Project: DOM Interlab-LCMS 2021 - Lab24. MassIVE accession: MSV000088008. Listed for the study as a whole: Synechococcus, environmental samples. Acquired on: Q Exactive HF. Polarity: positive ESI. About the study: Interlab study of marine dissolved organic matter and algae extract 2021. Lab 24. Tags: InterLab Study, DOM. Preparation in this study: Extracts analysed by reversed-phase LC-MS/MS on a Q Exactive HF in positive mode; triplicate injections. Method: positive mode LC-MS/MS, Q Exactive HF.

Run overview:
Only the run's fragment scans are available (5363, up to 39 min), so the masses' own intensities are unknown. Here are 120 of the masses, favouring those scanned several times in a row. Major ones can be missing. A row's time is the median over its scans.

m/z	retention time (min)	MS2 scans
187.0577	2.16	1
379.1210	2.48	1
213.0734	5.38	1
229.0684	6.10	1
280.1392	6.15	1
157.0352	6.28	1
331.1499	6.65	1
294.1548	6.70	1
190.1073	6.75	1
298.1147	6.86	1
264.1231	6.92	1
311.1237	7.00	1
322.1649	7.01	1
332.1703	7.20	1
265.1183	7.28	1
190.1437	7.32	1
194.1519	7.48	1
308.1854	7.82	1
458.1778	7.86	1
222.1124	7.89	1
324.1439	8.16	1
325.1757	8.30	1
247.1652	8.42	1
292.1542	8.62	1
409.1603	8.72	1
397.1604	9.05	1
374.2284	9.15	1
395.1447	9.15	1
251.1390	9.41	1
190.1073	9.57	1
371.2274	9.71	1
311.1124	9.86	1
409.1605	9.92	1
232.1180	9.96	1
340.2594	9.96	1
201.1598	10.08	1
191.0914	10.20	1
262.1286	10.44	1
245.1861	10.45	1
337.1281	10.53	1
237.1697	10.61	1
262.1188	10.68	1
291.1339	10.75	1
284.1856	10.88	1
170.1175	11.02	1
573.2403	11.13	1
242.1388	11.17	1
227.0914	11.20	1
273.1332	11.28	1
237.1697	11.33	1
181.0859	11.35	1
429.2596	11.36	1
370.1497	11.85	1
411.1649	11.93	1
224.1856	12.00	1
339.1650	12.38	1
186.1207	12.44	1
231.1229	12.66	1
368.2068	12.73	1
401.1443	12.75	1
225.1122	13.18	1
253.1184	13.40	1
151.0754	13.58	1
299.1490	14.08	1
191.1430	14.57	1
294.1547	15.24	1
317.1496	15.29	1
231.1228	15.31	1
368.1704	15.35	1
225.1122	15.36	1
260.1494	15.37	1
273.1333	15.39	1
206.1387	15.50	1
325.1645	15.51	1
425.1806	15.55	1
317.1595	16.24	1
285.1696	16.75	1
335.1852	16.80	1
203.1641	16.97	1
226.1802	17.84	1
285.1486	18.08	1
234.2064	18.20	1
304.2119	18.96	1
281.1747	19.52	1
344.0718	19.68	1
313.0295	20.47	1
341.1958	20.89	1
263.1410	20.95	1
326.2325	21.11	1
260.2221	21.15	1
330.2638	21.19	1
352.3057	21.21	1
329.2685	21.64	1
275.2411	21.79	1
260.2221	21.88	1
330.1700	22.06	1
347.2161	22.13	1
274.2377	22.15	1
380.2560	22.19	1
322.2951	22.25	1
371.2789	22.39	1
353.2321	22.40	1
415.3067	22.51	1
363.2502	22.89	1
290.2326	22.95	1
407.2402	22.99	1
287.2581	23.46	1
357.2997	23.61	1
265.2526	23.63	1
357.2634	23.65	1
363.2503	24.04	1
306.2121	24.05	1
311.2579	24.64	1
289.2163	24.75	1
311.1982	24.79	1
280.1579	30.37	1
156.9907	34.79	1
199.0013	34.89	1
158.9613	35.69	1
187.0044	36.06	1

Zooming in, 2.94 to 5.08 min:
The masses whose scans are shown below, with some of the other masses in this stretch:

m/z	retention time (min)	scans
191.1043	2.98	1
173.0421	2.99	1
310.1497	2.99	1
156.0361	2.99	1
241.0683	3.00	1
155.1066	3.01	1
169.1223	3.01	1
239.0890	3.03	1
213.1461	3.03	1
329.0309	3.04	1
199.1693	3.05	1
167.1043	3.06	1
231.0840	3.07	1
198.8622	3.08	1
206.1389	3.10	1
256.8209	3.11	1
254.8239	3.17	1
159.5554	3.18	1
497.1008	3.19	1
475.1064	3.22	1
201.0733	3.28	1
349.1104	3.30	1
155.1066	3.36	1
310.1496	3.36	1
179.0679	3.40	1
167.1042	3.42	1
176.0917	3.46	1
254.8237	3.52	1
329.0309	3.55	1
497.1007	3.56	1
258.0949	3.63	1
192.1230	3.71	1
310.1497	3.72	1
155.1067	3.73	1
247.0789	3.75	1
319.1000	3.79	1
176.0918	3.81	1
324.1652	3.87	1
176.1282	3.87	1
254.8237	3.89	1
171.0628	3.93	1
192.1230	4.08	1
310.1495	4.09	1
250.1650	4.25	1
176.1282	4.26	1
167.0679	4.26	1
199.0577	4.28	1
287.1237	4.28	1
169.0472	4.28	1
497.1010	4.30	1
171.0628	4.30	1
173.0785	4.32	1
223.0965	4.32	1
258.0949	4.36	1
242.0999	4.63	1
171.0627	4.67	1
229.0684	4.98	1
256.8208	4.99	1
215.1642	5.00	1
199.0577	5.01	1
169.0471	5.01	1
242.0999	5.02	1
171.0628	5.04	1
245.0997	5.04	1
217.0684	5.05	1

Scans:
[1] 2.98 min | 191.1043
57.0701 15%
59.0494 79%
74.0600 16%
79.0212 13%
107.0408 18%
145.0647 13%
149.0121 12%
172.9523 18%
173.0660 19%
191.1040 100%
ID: Tentative composition C10H16NaO2+. A better scan would help confirm this.

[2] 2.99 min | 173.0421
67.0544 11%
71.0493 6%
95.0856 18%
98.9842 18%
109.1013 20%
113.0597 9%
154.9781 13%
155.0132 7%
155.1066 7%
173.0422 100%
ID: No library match. Formula: undetermined. Fragments with one fitting formula: 71.0493 C4H7O+.

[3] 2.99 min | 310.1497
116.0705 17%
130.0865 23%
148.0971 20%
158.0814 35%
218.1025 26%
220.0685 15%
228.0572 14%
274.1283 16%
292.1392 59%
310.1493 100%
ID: Likely formula C12H23NO8 ([M+H]+, ion C12H24NO8+).
Peak assignments: 310.1493 precursor; 292.1392 C12H22NO7+; 274.1283 C12H20NO6+; 218.1025 C9H16NO5+; 158.0814 C7H12NO3+; 148.0971 C6H14NO3+; 130.0865 C6H12NO2+; 116.0705 C5H10NO2+

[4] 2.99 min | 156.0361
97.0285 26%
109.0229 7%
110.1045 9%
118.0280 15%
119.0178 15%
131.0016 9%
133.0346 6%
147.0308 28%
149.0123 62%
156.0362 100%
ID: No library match. Formula: undetermined.

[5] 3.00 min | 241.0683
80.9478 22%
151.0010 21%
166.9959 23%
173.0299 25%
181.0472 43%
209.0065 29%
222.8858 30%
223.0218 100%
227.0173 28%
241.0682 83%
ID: The ion is C9H14NaO6+.

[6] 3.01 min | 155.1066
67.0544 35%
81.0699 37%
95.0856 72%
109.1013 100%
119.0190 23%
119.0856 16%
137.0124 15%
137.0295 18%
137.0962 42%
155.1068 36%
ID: The ion is C9H15O2+.
Peak assignments: 155.1068 precursor; 137.0962 C9H13O+; 119.0856 C9H11+; 109.1013 C8H13+; 95.0856 C7H11+; 81.0699 C6H9+; 67.0544 C5H7+

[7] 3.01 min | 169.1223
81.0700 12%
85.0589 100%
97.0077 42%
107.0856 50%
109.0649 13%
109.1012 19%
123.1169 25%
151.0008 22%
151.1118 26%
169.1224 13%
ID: Likely formula C10H16O2 ([M+H]+, ion C10H17O2+).

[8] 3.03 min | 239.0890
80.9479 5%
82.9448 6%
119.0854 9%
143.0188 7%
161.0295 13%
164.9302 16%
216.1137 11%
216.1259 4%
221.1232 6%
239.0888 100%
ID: Tentative composition C10H16NaO5+. Another ion of the same compound would help confirm this.

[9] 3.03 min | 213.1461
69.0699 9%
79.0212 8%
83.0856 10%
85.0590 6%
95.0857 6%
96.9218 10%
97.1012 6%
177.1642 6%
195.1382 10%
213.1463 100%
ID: Tentative composition C10H22NaO3+.

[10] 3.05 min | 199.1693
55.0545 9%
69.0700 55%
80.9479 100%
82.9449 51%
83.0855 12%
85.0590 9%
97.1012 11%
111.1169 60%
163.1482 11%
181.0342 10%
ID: The ion is C12H23O2+.

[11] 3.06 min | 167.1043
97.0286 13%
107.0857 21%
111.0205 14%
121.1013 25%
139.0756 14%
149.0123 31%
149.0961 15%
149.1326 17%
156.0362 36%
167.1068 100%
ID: The ion is C10H15O2+.
Peak assignments: 167.1068 precursor; 149.0961 C10H13O+; 139.0756 C8H11O2+; 121.1013 C9H13+; 107.0857 C8H11+; 97.0286 C5H5O2+

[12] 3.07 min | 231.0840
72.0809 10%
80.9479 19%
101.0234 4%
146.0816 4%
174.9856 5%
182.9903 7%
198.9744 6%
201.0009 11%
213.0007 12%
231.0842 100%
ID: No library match. Formula: undetermined. Fragments with one fitting formula: 72.0809 C4H10N+.

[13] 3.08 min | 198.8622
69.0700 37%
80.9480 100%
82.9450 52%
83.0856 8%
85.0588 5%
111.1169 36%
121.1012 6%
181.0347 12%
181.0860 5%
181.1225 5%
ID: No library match. Formula: undetermined.

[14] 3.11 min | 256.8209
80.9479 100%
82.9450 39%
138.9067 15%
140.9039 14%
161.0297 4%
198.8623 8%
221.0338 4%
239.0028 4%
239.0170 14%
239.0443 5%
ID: Reads as inorganic or metal-containing ion.

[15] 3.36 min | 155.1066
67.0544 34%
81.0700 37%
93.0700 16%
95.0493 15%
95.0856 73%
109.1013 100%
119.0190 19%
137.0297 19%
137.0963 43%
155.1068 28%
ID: The ion is C9H15O2+.
Peak assignments: 155.1068 precursor; 137.0963 C9H13O+; 109.1013 C8H13+; 95.0856 C7H11+; 95.0493 C6H7O+; 93.0700 C7H9+; 81.0700 C6H9+; 67.0544 C5H7+

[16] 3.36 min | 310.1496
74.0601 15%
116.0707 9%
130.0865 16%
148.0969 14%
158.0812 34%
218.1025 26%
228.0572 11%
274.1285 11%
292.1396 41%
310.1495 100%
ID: Likely formula C12H23NO8 ([M+H]+, ion C12H24NO8+). Likely class: Organooxygen compounds.
Peak assignments: 310.1495 precursor; 292.1396 C12H22NO7+; 274.1285 C12H20NO6+; 218.1025 C9H16NO5+; 158.0812 C7H12NO3+; 148.0969 C6H14NO3+; 130.0865 C6H12NO2+; 116.0707 C5H10NO2+; 74.0601 C3H8NO+

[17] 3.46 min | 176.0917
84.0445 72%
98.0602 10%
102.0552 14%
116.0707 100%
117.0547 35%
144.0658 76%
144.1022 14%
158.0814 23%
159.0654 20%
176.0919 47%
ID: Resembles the [M+H]+ spectrum of Glutamic acid gamma methyl ester (COC(=O)CCC(N)C(=O)O, m/z 162.0761); the precursor differs by +CH2. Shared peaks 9, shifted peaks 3. That gives C7H13NO4 ([M+H]+). Probably one more CH2 (methylated form or homolog); the site is not known. The scaffold is a hypothesis.
Peak assignments: 176.0919 precursor; 159.0654 C7H11O4+; 158.0814 C7H12NO3+; 144.0658 C6H10NO3+; 117.0547 C5H9O3+; 116.0707 C5H10NO2+; 102.0552 C4H8NO2+; 98.0602 C5H8NO+; 84.0445 C4H6NO+

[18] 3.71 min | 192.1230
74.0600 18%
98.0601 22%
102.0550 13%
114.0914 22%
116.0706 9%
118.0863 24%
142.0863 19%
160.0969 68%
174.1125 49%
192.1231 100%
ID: Likely formula C8H17NO4 ([M+H]+, ion C8H18NO4+).
Peak assignments: 192.1231 precursor; 174.1125 C8H16NO3+; 160.0969 C7H14NO3+; 142.0863 C7H12NO2+; 118.0863 C5H12NO2+; 116.0706 C5H10NO2+; 114.0914 C6H12NO+; 102.0550 C4H8NO2+; 98.0601 C5H8NO+; 74.0600 C3H8NO+

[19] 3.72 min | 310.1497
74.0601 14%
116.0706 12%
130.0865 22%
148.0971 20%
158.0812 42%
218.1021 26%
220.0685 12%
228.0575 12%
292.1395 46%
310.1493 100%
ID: The ion is C12H24NO8+.
Peak assignments: 310.1493 precursor; 292.1395 C12H22NO7+; 218.1021 C9H16NO5+; 158.0812 C7H12NO3+; 148.0971 C6H14NO3+; 130.0865 C6H12NO2+; 116.0706 C5H10NO2+; 74.0601 C3H8NO+

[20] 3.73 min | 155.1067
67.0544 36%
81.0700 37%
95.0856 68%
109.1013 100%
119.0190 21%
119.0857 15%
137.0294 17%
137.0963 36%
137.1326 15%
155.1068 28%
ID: The ion is C9H15O2+.
Peak assignments: 155.1068 precursor; 137.0963 C9H13O+; 119.0857 C9H11+; 109.1013 C8H13+; 95.0856 C7H11+; 81.0700 C6H9+; 67.0544 C5H7+

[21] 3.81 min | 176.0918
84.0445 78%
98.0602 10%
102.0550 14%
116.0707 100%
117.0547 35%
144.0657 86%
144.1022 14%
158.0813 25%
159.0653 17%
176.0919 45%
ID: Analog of Glutamic acid gamma methyl ester (COC(=O)CCC(N)C(=O)O); mass difference +14.0157, +CH2. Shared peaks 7, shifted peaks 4. So [M+H]+ of C7H13NO4. Suggests one more CH2 (methylated form or homolog). The link is tentative.
Peak assignments: 176.0919 precursor; 159.0653 C7H11O4+; 158.0813 C7H12NO3+; 144.0657 C6H10NO3+; 117.0547 C5H9O3+; 116.0707 C5H10NO2+; 102.0550 C4H8NO2+; 98.0602 C5H8NO+; 84.0445 C4H6NO+

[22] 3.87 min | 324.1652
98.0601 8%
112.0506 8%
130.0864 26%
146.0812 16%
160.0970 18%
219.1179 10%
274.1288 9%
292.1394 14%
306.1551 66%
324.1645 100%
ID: Likely formula C13H25NO8 ([M+H]+, ion C13H26NO8+).
Peak assignments: 324.1645 precursor; 306.1551 C13H24NO7+; 292.1394 C12H22NO7+; 274.1288 C12H20NO6+; 160.0970 C7H14NO3+; 146.0812 C6H12NO3+; 130.0864 C6H12NO2+; 98.0601 C5H8NO+

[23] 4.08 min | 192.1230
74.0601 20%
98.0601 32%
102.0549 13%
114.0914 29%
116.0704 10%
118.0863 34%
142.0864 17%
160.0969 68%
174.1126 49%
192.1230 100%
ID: Likely formula C8H17NO4 ([M+H]+, ion C8H18NO4+).
Peak assignments: 192.1230 precursor; 174.1126 C8H16NO3+; 160.0969 C7H14NO3+; 142.0864 C7H12NO2+; 118.0863 C5H12NO2+; 116.0704 C5H10NO2+; 114.0914 C6H12NO+; 102.0549 C4H8NO2+; 98.0601 C5H8NO+; 74.0601 C3H8NO+

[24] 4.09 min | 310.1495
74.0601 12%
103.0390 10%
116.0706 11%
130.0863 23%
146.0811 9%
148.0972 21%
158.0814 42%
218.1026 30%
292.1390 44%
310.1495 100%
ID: The ion is C12H24NO8+.
Peak assignments: 310.1495 precursor; 292.1390 C12H22NO7+; 218.1026 C9H16NO5+; 158.0814 C7H12NO3+; 148.0972 C6H14NO3+; 146.0811 C6H12NO3+; 130.0863 C6H12NO2+; 116.0706 C5H10NO2+; 103.0390 C4H7O3+; 74.0601 C3H8NO+

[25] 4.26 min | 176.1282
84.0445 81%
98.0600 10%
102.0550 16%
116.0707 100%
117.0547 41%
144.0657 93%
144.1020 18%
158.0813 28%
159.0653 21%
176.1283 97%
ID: Likely formula C8H17NO3 ([M+H]+, ion C8H18NO3+).
Peak assignments: 176.1283 precursor; 144.1020 C7H14NO2+; 117.0547 C5H9O3+; 116.0707 C5H10NO2+; 102.0550 C4H8NO2+; 98.0600 C5H8NO+; 84.0445 C4H6NO+

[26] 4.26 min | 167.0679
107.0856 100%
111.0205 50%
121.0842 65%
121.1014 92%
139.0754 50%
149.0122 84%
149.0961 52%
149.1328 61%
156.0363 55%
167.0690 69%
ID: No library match. Formula: undetermined.

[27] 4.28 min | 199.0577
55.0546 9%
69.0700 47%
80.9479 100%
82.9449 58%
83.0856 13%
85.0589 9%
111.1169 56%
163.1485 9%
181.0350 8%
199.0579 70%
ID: Tentative composition C7H12NaO5+. Much of the strong signal is not assigned to this ion.

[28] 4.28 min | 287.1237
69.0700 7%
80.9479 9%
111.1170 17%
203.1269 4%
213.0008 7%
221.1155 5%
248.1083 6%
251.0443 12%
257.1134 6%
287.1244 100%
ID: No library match. Formula: undetermined. Neutral losses: CH2O to 257.1134. Fragments with one fitting formula: 111.1170 C8H15+, 69.0700 C5H9+.

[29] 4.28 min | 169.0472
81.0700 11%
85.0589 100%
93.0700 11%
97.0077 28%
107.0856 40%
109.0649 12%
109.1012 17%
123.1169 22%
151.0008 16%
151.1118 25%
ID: Tentative composition C6H10NaO4+. Much of the strong signal is not assigned to this ion.

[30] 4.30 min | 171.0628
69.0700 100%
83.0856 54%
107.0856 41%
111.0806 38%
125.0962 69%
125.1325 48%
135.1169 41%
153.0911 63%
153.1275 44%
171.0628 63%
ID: Likely formula C6H12O4 ([M+Na]+, ion C6H12NaO4+).

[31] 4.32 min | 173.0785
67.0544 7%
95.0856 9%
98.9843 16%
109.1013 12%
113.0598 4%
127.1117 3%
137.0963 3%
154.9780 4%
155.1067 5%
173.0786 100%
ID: Tentative composition C6H14NaO4+.

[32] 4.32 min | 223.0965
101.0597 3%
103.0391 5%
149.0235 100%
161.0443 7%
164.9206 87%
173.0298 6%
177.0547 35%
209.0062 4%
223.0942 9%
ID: [M+H]+ of C12H14O4, probably Diethyl phthalate, CCOC(=O)c1ccccc1C(=O)OCC.
Peak assignments: 223.0942 precursor; 177.0547 C10H9O3+; 149.0235 C8H5O3+; 103.0391 C4H7O3+
Possible structures for C12H14O4 [M+H]+ (probability): Diethyl phthalate, CCOC(=O)c1ccccc1C(=O)OCC (0.79); none of these (0.21)

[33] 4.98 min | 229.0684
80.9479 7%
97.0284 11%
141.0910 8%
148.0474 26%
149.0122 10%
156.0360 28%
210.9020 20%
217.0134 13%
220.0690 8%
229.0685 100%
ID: The ion is C8H14NaO6+. A better scan would help confirm this.

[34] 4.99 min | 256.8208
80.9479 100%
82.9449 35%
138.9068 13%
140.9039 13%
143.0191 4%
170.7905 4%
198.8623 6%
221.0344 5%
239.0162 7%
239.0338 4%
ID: Reads as inorganic or metal-containing ion.

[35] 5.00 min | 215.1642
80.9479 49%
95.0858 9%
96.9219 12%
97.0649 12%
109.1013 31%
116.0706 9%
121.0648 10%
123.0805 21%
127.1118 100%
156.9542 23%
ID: Tentative composition C12H23O3+.
Peak assignments: 127.1118 C8H15O+; 109.1013 C8H13+; 97.0649 C6H9O+; 95.0858 C7H11+

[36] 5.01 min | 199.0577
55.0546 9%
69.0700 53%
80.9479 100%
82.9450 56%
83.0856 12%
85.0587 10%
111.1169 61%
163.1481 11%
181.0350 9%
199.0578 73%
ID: Tentative composition C7H12NaO5+. Much of the strong signal is not assigned to this ion.

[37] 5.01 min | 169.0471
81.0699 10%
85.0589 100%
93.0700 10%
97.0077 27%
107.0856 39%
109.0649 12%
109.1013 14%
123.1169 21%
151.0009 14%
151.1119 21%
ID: Tentative composition C6H10NaO4+. Much of the strong signal is not assigned to this ion.

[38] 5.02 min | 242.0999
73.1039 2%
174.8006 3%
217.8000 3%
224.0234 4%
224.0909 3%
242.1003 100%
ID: The ion is C9H17NNaO5+. Another ion of the same compound would help confirm this.

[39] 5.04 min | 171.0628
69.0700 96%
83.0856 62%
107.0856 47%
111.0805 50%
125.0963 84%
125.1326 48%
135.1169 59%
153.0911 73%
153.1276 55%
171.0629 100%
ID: Likely formula C6H12O4 ([M+Na]+, ion C6H12NaO4+).

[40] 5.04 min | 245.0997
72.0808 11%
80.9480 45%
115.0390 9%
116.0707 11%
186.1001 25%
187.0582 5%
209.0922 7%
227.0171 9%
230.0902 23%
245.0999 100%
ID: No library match. Formula: undetermined. Fragments with one fitting formula: 116.0707 C5H10NO2+, 72.0808 C4H10N+.

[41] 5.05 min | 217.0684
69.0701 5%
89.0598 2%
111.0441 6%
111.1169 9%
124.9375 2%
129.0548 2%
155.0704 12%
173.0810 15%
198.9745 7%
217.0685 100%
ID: Tentative composition C7H14NaO6+. This spectrum alone may not be enough to confirm it.

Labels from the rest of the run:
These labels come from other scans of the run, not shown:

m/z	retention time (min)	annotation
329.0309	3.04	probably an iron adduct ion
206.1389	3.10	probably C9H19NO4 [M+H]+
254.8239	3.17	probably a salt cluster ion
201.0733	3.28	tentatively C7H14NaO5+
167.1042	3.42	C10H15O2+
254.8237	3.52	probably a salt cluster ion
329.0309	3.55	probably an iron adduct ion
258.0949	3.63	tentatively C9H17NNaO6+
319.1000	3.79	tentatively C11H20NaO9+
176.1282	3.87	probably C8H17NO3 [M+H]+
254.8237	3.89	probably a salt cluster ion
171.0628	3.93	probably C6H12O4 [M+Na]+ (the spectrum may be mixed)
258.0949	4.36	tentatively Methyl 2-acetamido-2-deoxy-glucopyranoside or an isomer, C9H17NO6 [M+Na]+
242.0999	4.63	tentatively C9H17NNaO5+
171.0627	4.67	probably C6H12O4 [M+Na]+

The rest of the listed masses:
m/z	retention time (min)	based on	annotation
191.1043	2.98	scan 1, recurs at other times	tentatively C10H16NaO2+ (perhaps background, or a peak's tail)
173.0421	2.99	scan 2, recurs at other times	no label (perhaps background, or a peak's tail)
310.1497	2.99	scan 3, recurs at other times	probably C12H23NO8 [M+H]+ (perhaps background, or a peak's tail)
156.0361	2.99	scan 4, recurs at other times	no label (perhaps background, or a peak's tail)
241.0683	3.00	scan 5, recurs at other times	probably C9H14NaO6+ (perhaps background, or a peak's tail)
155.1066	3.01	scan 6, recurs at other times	C9H15O2+ (perhaps background, or a peak's tail)
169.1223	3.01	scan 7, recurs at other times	probably C10H16O2 [M+H]+ (perhaps background, or a peak's tail)
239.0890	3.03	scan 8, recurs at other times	tentatively C10H16NaO5+ (perhaps background, or a peak's tail)
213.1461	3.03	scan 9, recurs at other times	tentatively C10H22NaO3+ (perhaps background, or a peak's tail)
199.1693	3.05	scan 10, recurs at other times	probably C12H23O2+ (perhaps background, or a peak's tail)
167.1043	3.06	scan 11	C10H15O2+
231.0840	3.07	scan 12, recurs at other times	no label (perhaps background, or a peak's tail)
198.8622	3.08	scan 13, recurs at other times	no label (perhaps background, or a peak's tail)
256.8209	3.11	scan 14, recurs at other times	probably an inorganic or metal-containing ion (perhaps background, or a peak's tail)
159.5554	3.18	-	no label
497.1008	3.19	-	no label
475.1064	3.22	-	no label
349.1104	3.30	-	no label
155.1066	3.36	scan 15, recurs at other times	C9H15O2+ (perhaps background, or a peak's tail)
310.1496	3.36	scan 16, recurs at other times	probably C12H23NO8 [M+H]+ (perhaps background, or a peak's tail)
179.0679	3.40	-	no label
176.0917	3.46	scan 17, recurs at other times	probably C7H13NO4 [M+H]+ (perhaps background, or a peak's tail)
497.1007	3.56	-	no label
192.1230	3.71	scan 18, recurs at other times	probably C8H17NO4 [M+H]+ (perhaps background, or a peak's tail)
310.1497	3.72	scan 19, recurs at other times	C12H24NO8+ (perhaps background, or a peak's tail)
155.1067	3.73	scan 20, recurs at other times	C9H15O2+ (perhaps background, or a peak's tail)
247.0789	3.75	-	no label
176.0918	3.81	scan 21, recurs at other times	probably C7H13NO4 [M+H]+ (perhaps background, or a peak's tail)
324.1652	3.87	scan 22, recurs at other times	probably C13H25NO8 [M+H]+ (perhaps background, or a peak's tail)
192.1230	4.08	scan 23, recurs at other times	probably C8H17NO4 [M+H]+ (perhaps background, or a peak's tail)
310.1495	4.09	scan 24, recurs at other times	C12H24NO8+ (perhaps background, or a peak's tail)
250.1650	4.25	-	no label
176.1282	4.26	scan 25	probably C8H17NO3 [M+H]+
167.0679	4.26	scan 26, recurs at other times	no label (perhaps background, or a peak's tail)
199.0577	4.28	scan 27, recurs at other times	tentatively C7H12NaO5+ (the spectrum may be mixed) (perhaps background, or a peak's tail)
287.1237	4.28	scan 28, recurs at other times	no label (perhaps background, or a peak's tail)
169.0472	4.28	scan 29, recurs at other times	tentatively C6H10NaO4+ (the spectrum may be mixed) (perhaps background, or a peak's tail)
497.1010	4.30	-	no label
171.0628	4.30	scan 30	probably C6H12O4 [M+Na]+
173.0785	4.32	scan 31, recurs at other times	tentatively C6H14NaO4+ (perhaps background, or a peak's tail)
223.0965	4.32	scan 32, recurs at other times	likely Diethyl phthalate, C12H14O4 [M+H]+, usually a lab contaminant (perhaps background, or a peak's tail)
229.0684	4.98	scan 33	probably C8H14NaO6+
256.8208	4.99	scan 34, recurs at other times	probably an inorganic or metal-containing ion (perhaps background, or a peak's tail)
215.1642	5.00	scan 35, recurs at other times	tentatively C12H23O3+ (perhaps background, or a peak's tail)
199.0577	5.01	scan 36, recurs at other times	tentatively C7H12NaO5+ (the spectrum may be mixed) (perhaps background, or a peak's tail)
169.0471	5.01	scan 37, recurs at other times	tentatively C6H10NaO4+ (the spectrum may be mixed) (perhaps background, or a peak's tail)
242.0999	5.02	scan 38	probably C9H17NNaO5+
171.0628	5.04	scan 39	probably C6H12O4 [M+Na]+
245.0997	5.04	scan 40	no label
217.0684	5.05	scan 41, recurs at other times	tentatively C7H14NaO6+ (perhaps background, or a peak's tail)